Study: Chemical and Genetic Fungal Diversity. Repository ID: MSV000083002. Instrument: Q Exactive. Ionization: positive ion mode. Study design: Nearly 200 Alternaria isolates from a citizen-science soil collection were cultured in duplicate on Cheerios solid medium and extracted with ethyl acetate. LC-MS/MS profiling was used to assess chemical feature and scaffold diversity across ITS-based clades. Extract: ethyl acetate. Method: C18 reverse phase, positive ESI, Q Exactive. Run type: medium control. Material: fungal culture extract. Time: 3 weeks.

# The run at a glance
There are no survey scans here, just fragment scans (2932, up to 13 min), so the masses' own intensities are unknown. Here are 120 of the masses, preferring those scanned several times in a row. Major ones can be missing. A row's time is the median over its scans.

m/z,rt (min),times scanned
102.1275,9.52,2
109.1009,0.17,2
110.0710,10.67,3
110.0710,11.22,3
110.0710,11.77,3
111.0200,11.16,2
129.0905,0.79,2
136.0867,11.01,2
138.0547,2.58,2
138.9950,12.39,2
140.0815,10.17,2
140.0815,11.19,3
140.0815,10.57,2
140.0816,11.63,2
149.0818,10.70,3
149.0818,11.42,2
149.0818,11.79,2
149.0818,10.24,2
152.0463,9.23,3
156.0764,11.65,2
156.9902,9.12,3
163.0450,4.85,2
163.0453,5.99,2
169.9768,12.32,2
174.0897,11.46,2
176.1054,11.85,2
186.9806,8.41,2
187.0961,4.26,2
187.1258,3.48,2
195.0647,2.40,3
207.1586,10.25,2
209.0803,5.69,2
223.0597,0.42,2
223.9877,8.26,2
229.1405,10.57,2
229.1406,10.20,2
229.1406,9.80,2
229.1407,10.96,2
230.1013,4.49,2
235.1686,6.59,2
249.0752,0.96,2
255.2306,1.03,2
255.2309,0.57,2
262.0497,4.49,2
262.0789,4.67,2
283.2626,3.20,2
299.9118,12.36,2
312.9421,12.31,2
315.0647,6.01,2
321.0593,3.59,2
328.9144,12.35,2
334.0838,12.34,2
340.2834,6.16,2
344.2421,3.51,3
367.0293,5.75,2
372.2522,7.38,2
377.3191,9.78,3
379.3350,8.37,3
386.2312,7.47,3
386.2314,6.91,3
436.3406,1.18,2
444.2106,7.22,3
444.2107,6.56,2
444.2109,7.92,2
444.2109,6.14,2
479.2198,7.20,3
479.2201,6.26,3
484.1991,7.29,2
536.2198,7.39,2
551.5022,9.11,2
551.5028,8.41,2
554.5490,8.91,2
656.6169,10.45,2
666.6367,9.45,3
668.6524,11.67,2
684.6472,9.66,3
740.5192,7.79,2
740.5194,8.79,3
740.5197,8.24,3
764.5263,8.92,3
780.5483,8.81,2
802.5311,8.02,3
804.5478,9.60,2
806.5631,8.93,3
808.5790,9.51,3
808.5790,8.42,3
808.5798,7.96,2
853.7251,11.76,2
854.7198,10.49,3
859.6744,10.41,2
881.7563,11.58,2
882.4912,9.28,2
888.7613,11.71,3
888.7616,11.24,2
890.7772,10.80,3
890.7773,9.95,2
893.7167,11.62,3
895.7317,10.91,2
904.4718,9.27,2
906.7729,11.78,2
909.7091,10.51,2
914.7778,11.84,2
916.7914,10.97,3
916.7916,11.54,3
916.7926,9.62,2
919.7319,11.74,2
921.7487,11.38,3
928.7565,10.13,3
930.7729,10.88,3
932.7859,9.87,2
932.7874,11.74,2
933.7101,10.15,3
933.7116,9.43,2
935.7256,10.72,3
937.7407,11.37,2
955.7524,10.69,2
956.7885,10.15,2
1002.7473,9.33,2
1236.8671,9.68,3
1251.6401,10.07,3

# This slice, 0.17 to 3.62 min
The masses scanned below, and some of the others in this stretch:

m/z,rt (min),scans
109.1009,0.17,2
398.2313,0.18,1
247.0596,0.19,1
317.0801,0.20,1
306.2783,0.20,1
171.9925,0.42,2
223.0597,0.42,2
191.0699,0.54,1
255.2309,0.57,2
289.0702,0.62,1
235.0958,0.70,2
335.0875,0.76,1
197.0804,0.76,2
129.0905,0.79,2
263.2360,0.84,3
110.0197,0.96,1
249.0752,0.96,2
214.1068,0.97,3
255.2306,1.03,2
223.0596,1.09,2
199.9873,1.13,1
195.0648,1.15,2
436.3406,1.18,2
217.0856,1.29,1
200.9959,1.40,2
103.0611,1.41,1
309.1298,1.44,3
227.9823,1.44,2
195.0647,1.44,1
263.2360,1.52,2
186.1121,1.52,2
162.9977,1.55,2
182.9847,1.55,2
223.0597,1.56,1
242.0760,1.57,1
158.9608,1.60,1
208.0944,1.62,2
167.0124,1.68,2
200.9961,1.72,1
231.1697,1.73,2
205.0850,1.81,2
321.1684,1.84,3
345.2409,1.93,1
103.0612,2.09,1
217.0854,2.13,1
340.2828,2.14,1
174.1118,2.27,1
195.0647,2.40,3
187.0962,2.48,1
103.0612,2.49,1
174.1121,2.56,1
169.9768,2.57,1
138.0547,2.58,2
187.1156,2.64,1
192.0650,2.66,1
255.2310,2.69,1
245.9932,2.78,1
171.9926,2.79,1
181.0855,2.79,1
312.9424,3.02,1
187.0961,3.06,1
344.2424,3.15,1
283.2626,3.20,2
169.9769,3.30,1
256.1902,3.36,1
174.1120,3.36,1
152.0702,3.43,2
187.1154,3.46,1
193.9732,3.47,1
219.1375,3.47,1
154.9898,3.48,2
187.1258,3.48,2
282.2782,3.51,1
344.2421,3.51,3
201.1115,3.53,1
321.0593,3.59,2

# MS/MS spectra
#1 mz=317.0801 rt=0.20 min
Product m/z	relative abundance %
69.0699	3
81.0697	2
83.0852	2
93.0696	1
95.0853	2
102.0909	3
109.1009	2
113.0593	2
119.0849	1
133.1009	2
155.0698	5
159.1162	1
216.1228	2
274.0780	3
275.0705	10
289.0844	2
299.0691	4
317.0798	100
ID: Mass differences fit H2O to 299.0691, CO to 289.0844, C2H2O to 275.0705. Small ions: 155.0698 C8H11O3+, 133.1009 C10H13+, 119.0849 C9H11+, 113.0593 C6H9O2+, 109.1009 C8H13+, 102.0909 C5H12NO+, 95.0853 C7H11+, 93.0696 C7H9+, 83.0852 C6H11+, 81.0697 C6H9+, 69.0699 C5H9+. Formula: undetermined. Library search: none.

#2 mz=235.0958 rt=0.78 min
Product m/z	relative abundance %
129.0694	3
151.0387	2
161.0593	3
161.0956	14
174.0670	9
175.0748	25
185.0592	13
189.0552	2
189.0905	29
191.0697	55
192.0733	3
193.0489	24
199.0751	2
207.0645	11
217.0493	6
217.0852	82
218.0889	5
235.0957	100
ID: C13H15O4+; most likely C13H14O4 as [M+H]+. No structure assigned. Estimated probability 0.83.
Peak formulas, by exact mass:
  235.0957 C13H15O4+ precursor
  217.0852 C13H13O3+ (loss of H2O)
  207.0645 C11H11O4+ (loss of C2H4)
  193.0489 C10H9O4+ (loss of C3H6)
  191.0697 C11H11O3+ (loss of C2H4O)
  189.0905 C12H13O2+ (loss of CH2O2)
  185.0592 C12H9O2+
  175.0748 C11H11O2+ (loss of C2H4O2)
  174.0670 C11H10O2+•
  161.0956 C11H13O+ (loss of C2H2O3)

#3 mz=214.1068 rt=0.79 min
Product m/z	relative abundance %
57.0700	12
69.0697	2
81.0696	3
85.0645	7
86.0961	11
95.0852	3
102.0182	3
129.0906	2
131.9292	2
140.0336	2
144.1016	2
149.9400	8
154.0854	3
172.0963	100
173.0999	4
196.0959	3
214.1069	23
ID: Composition C10H16NO4+; not identified further. Estimated probability 1.00.
Peak formulas, by exact mass:
  214.1069 C10H16NO4+ precursor
  172.0963 C8H14NO3+ (loss of C2H2O)
  86.0961 C5H12N+
  85.0645 C5H9O+
  57.0700 C4H9+

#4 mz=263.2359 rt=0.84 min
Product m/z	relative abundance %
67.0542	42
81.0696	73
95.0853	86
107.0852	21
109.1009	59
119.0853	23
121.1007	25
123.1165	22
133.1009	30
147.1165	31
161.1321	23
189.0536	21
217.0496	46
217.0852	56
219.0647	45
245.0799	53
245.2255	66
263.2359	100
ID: Composition C18H31O+; not identified further. Estimated probability 1.00.
Peak formulas, by exact mass:
  263.2359 C18H31O+ precursor
  245.2255 C18H29+ (loss of H2O)
  161.1321 C12H17+
  147.1165 C11H15+
  133.1009 C10H13+
  123.1165 C9H15+
  121.1007 C9H13+
  119.0853 C9H11+
  109.1009 C8H13+
  107.0852 C8H11+
  95.0853 C7H11+
  81.0696 C6H9+
  67.0542 C5H7+

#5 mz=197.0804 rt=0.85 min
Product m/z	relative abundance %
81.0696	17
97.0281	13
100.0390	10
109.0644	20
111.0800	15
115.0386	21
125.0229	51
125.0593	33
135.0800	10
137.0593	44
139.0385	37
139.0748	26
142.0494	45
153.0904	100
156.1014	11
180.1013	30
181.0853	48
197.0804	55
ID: Composition C10H13O4+; not identified further. Estimated probability 0.99.
Peak formulas, by exact mass:
  197.0804 C10H13O4+ precursor
  153.0904 C9H13O2+ (loss of CO2)
  139.0748 C8H11O2+ (loss of C2H2O2)
  139.0385 C7H7O3+ (loss of C3H6O)
  137.0593 C8H9O2+ (loss of C2H4O2)
  135.0800 C9H11O+ (loss of CH2O3)
  125.0593 C7H9O2+ (loss of C3H4O2)
  125.0229 C6H5O3+ (loss of C4H8O)
  115.0386 C5H7O3+ (loss of C5H6O)
  111.0800 C7H11O+ (loss of C3H2O3)
  109.0644 C7H9O+ (loss of C3H4O3)
  97.0281 C5H5O2+
  81.0696 C6H9+

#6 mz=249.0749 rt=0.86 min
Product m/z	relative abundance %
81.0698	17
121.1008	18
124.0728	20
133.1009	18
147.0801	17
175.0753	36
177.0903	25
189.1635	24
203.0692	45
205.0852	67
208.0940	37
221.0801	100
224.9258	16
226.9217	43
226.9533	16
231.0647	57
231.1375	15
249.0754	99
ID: Composition C13H13O5+; not identified further. Estimated probability 0.99.
Peak formulas, by exact mass:
  249.0754 C13H13O5+ precursor
  231.0647 C13H11O4+ (loss of H2O)
  221.0801 C12H13O4+ (loss of CO)
  205.0852 C12H13O3+ (loss of CO2)
  203.0692 C12H11O3+ (loss of CH2O2)
  177.0903 C11H13O2+ (loss of C2O3)
  175.0753 C11H11O2+ (loss of C2H2O3)
  147.0801 C10H11O+
  133.1009 C10H13+
  81.0698 C6H9+

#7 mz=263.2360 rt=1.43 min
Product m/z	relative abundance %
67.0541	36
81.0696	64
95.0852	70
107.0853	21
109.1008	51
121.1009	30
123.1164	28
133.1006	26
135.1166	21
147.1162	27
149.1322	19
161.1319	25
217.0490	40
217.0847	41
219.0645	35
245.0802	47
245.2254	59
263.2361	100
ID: Tentatively the lipid FA 18:2 (C18H32O2, [M+H-H2O]+). Estimated probability 0.64.
Peak formulas, by exact mass:
  263.2361 C18H31O+ precursor
  245.2254 C18H29+ (loss of H2O)
  161.1319 C12H17+
  149.1322 C11H17+
  147.1162 C11H15+
  135.1166 C10H15+
  133.1006 C10H13+
  123.1164 C9H15+
  121.1009 C9H13+
  109.1008 C8H13+
  107.0853 C8H11+
  95.0852 C7H11+
  81.0696 C6H9+
  67.0541 C5H7+

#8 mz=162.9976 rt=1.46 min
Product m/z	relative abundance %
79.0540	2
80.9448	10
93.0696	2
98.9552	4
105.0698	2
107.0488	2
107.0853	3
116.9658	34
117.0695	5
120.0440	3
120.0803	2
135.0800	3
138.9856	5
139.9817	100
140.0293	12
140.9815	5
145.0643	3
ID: Reads as inorganic or metal-containing ion. This scan alone may not settle the call. Estimated probability 0.78.

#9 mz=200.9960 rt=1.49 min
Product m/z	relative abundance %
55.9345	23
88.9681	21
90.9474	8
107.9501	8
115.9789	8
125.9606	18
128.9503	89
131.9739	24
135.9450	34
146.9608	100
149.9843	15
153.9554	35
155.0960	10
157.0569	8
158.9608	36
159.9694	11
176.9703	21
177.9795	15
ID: Reads as inorganic or metal-containing ion. Estimated probability 0.80.

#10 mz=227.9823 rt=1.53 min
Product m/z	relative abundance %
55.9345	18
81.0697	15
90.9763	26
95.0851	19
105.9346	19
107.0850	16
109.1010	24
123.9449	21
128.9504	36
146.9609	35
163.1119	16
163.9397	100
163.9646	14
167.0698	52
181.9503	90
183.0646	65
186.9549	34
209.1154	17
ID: Reads as iron adduct ion (FeC6H8N2O4+). Estimated probability 0.87.

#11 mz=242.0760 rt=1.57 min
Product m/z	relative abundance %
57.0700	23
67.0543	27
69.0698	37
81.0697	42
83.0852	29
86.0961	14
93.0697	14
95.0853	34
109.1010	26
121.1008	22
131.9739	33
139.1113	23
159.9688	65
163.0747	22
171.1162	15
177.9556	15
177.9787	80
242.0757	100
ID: Small ions: 57.0700 C4H9+. Formula: undetermined. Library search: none.

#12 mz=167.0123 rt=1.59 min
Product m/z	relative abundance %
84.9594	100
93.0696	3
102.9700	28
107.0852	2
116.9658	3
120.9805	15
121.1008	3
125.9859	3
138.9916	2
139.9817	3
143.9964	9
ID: Reads as inorganic or metal-containing ion. Estimated probability 0.80.

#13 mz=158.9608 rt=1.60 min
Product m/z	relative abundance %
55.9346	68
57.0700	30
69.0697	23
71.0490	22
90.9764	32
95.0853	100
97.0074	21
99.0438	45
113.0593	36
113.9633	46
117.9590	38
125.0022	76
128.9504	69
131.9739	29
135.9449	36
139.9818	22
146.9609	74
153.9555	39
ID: Reads as iron adduct ion (FeC3H5NO3+). Estimated probability 0.97.

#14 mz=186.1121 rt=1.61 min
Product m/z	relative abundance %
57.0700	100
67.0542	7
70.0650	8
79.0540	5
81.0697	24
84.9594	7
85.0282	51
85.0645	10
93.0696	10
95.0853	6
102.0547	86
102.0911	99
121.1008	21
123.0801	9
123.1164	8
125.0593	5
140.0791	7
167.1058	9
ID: C9H16NO3+; most likely C9H15NO3 as [M+H]+. No structure assigned. Estimated probability 0.83.
Peak formulas, by exact mass:
  125.0593 C7H9O2+ (loss of C2H7NO)
  123.0801 C8H11O+ (loss of CH5NO2)
  102.0911 C5H12NO+ (loss of C4H4O2)
  102.0547 C4H8NO2+ (loss of C5H8O)
  95.0853 C7H11+ (loss of C2H5NO3)
  93.0696 C7H9+ (loss of C2H7NO3)
  85.0645 C5H9O+
  85.0282 C4H5O2+
  81.0697 C6H9+
  79.0540 C6H7+
  70.0650 C4H8N+
  67.0542 C5H7+
  57.0700 C4H9+
Chance of each structure for C9H15NO3 [M+H]+:
  CC(=O)CC(=O)NC(=O)CC(C)C (in silico), p=0.07
  2-methyl-N-(3-oxobutanoyl)butanamide, CCC(C)C(=O)NC(=O)CC(C)=O, p=0.06
  N-(3-oxobutanoyl)pentanamide, CCCCC(=O)NC(=O)CC(C)=O, p=0.04
  not listed, p=0.83

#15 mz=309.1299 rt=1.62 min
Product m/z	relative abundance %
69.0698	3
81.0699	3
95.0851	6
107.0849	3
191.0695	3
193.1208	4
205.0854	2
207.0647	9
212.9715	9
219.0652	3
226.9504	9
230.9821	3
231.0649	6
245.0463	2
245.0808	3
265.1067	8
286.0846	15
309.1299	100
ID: Best ion formula, uncertain: C14H22NaO6+. This ion alone may not settle the call.

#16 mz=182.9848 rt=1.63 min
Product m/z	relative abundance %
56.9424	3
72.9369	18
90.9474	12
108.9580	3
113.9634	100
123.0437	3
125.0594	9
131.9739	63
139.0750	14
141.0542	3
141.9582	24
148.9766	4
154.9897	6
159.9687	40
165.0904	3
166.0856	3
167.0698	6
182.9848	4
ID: Reads as inorganic or metal-containing ion. Estimated probability 0.80.

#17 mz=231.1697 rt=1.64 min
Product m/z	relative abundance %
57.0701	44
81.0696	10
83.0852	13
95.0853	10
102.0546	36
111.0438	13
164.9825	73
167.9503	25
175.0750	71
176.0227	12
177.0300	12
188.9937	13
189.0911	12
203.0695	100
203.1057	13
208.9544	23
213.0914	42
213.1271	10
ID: Best ion formula, uncertain: C11H23N2O3+. This scan alone may not settle the call.

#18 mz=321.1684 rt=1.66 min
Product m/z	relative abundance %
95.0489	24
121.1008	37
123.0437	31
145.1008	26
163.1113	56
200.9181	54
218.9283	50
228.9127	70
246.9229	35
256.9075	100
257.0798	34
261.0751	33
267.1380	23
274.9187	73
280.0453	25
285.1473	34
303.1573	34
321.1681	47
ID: C18H25O5+; most likely C18H24O5 as [M+H]+. No structure assigned. Much of the strong signal is not assigned to this ion.

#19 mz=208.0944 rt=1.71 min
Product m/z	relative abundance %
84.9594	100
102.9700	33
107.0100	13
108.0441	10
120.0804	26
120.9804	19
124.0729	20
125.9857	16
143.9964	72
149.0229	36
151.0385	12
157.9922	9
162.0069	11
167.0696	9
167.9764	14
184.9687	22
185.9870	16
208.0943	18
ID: Best ion formula, uncertain: C9H15NNaO3+. This ion alone may not settle the call. Much of the strong signal is not assigned to this ion.

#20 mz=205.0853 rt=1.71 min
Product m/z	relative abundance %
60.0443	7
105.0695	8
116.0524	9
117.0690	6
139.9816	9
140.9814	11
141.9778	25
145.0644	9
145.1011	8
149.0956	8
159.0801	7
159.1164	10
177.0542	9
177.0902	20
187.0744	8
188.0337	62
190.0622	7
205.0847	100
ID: Best ion formula, uncertain: C12H13O3+. This scan alone may not settle the call.

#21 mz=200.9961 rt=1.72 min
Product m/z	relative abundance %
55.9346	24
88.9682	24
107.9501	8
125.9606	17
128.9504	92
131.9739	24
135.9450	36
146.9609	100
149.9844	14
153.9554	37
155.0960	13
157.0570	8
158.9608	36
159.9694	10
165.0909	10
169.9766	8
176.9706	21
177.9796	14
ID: Reads as inorganic or metal-containing ion. Estimated probability 0.80.

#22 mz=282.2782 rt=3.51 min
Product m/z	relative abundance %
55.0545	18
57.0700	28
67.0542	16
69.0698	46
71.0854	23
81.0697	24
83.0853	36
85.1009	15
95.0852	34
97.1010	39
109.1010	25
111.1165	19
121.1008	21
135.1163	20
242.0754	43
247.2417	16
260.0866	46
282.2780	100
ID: Composition C18H36NO+; not identified further. Estimated probability 0.99. Class: Fatty Acyls.
Peak formulas, by exact mass:
  282.2780 C18H36NO+ precursor
  247.2417 C18H31+ (loss of H2O + NH3)
  135.1163 C10H15+
  121.1008 C9H13+
  111.1165 C8H15+
  109.1010 C8H13+
  97.1010 C7H13+
  95.0852 C7H11+
  85.1009 C6H13+
  83.0853 C6H11+
  81.0697 C6H9+
  71.0854 C5H11+
  69.0698 C5H9+
  67.0542 C5H7+
  57.0700 C4H9+
  55.0545 C4H7+

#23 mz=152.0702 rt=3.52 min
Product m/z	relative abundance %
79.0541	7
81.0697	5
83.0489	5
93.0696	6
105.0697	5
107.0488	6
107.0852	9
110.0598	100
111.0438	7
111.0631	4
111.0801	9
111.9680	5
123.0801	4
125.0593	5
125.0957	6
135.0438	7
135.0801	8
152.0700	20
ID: C8H10NO2+; most likely C8H9NO2 as [M+H]+. No structure assigned. Estimated probability 0.82.
Peak formulas, by exact mass:
  152.0700 C8H10NO2+ precursor
  135.0438 C8H7O2+ (loss of NH3)
  125.0593 C7H9O2+ (loss of HCN)
  111.0438 C6H7O2+ (loss of C2H3N)
  110.0598 C6H8NO+ (loss of C2H2O)
  107.0488 C7H7O+ (loss of CH3NO)
  93.0696 C7H9+ (loss of CHNO2)
  83.0489 C5H7O+ (loss of C3H3NO)
  81.0697 C6H9+ (loss of C2HNO2)
  79.0541 C6H7+ (loss of C2H3NO2)
Chance of each structure for C8H9NO2 [M+H]+:
  Acetaminophen, CC(=O)Nc1ccc(O)cc1, p=0.31
  3-Acetamidophenol, CC(=O)Nc1cccc(O)c1, p=0.08
  not listed, p=0.61

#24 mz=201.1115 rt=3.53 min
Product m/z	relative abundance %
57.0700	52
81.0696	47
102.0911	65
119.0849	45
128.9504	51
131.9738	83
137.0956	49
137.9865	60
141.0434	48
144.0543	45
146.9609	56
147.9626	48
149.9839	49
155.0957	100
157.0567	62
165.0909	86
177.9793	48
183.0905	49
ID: Composition C10H17O4+; not identified further. This scan alone may not settle the call.

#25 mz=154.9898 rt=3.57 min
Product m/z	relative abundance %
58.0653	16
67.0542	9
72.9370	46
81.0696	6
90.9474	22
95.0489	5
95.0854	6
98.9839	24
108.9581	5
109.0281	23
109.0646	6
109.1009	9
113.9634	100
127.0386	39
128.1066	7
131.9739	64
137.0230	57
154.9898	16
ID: Reads as iron adduct ion (FeC4H7N2O+). Estimated probability 0.93.

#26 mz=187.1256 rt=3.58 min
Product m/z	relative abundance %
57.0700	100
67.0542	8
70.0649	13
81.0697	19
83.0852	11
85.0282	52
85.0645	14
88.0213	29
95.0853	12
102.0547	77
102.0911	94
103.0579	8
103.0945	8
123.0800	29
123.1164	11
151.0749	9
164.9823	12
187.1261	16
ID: Best ion formula, uncertain: C9H19N2S+. This spectrum alone may not be enough to confirm it. Much of the strong signal is not assigned to this ion.

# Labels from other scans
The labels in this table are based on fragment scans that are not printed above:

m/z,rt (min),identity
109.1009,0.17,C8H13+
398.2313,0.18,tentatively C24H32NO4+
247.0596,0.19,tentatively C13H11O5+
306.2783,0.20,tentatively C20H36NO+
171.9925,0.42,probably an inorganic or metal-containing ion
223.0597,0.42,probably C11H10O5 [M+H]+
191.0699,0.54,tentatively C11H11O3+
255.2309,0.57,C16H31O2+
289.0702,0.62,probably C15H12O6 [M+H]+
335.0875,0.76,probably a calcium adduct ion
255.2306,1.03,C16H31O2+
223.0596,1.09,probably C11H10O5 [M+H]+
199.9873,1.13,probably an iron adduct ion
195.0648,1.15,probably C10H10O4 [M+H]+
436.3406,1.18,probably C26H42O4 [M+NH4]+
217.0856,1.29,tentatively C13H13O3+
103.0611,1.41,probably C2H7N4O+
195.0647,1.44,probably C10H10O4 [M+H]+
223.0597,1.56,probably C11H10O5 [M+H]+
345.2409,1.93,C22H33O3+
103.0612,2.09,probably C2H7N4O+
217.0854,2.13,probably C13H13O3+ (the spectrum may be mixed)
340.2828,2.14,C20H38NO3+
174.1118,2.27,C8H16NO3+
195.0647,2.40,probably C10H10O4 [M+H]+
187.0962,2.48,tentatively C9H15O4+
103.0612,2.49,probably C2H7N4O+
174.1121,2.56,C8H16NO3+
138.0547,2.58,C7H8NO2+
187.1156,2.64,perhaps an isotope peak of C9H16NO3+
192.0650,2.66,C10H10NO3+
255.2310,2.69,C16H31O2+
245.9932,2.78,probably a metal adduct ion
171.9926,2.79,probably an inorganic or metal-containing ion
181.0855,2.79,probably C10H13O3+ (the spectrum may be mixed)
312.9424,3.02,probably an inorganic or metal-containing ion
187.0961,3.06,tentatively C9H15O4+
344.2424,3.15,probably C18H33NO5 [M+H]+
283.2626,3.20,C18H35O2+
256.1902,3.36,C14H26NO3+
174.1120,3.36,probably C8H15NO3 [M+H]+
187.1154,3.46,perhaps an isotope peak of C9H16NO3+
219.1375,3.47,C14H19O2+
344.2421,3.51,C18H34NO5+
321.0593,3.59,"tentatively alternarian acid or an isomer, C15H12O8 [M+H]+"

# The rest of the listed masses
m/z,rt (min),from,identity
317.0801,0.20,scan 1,no label
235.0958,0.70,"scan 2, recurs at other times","probably C13H14O4 [M+H]+ (perhaps background, or a peak's tail)"
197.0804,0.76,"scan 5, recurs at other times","C10H13O4+ (perhaps background, or a peak's tail)"
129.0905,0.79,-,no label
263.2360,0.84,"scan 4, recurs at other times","C18H31O+ (perhaps background, or a peak's tail)"
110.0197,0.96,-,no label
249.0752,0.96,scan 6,C13H13O5+
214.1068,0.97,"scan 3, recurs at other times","C10H16NO4+ (perhaps background, or a peak's tail)"
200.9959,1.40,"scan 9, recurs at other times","probably an inorganic or metal-containing ion (perhaps background, or a peak's tail)"
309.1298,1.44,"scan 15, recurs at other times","tentatively C14H22NaO6+ (perhaps background, or a peak's tail)"
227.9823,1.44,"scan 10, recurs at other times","probably an iron adduct ion (perhaps background, or a peak's tail)"
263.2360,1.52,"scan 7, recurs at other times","tentatively FA 18:2, C18H32O2 [M+H-H2O]+ (perhaps background, or a peak's tail)"
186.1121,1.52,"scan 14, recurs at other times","probably C9H15NO3 [M+H]+ (perhaps background, or a peak's tail)"
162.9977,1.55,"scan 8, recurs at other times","probably an inorganic or metal-containing ion (perhaps background, or a peak's tail)"
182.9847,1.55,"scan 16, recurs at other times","probably an inorganic or metal-containing ion (perhaps background, or a peak's tail)"
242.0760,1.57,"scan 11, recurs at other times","no label (perhaps background, or a peak's tail)"
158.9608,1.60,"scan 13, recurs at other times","probably an iron adduct ion (perhaps background, or a peak's tail)"
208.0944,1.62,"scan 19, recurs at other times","tentatively C9H15NNaO3+ (the spectrum may be mixed) (perhaps background, or a peak's tail)"
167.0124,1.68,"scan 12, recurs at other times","probably an inorganic or metal-containing ion (perhaps background, or a peak's tail)"
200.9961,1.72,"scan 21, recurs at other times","probably an inorganic or metal-containing ion (perhaps background, or a peak's tail)"
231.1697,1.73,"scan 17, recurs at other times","tentatively C11H23N2O3+ (perhaps background, or a peak's tail)"
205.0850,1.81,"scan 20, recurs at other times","tentatively C12H13O3+ (perhaps background, or a peak's tail)"
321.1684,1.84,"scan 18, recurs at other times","probably C18H24O5 [M+H]+ (the spectrum may be mixed) (perhaps background, or a peak's tail)"
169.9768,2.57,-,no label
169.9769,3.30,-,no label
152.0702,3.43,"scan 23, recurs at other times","probably C8H9NO2 [M+H]+ (perhaps background, or a peak's tail)"
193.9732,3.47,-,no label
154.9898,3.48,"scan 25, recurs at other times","probably an iron adduct ion (perhaps background, or a peak's tail)"
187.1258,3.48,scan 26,tentatively C9H19N2S+ (the spectrum may be mixed)
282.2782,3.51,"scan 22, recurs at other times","C18H36NO+ (perhaps background, or a peak's tail)"
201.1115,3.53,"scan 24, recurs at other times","probably C10H17O4+ (perhaps background, or a peak's tail)"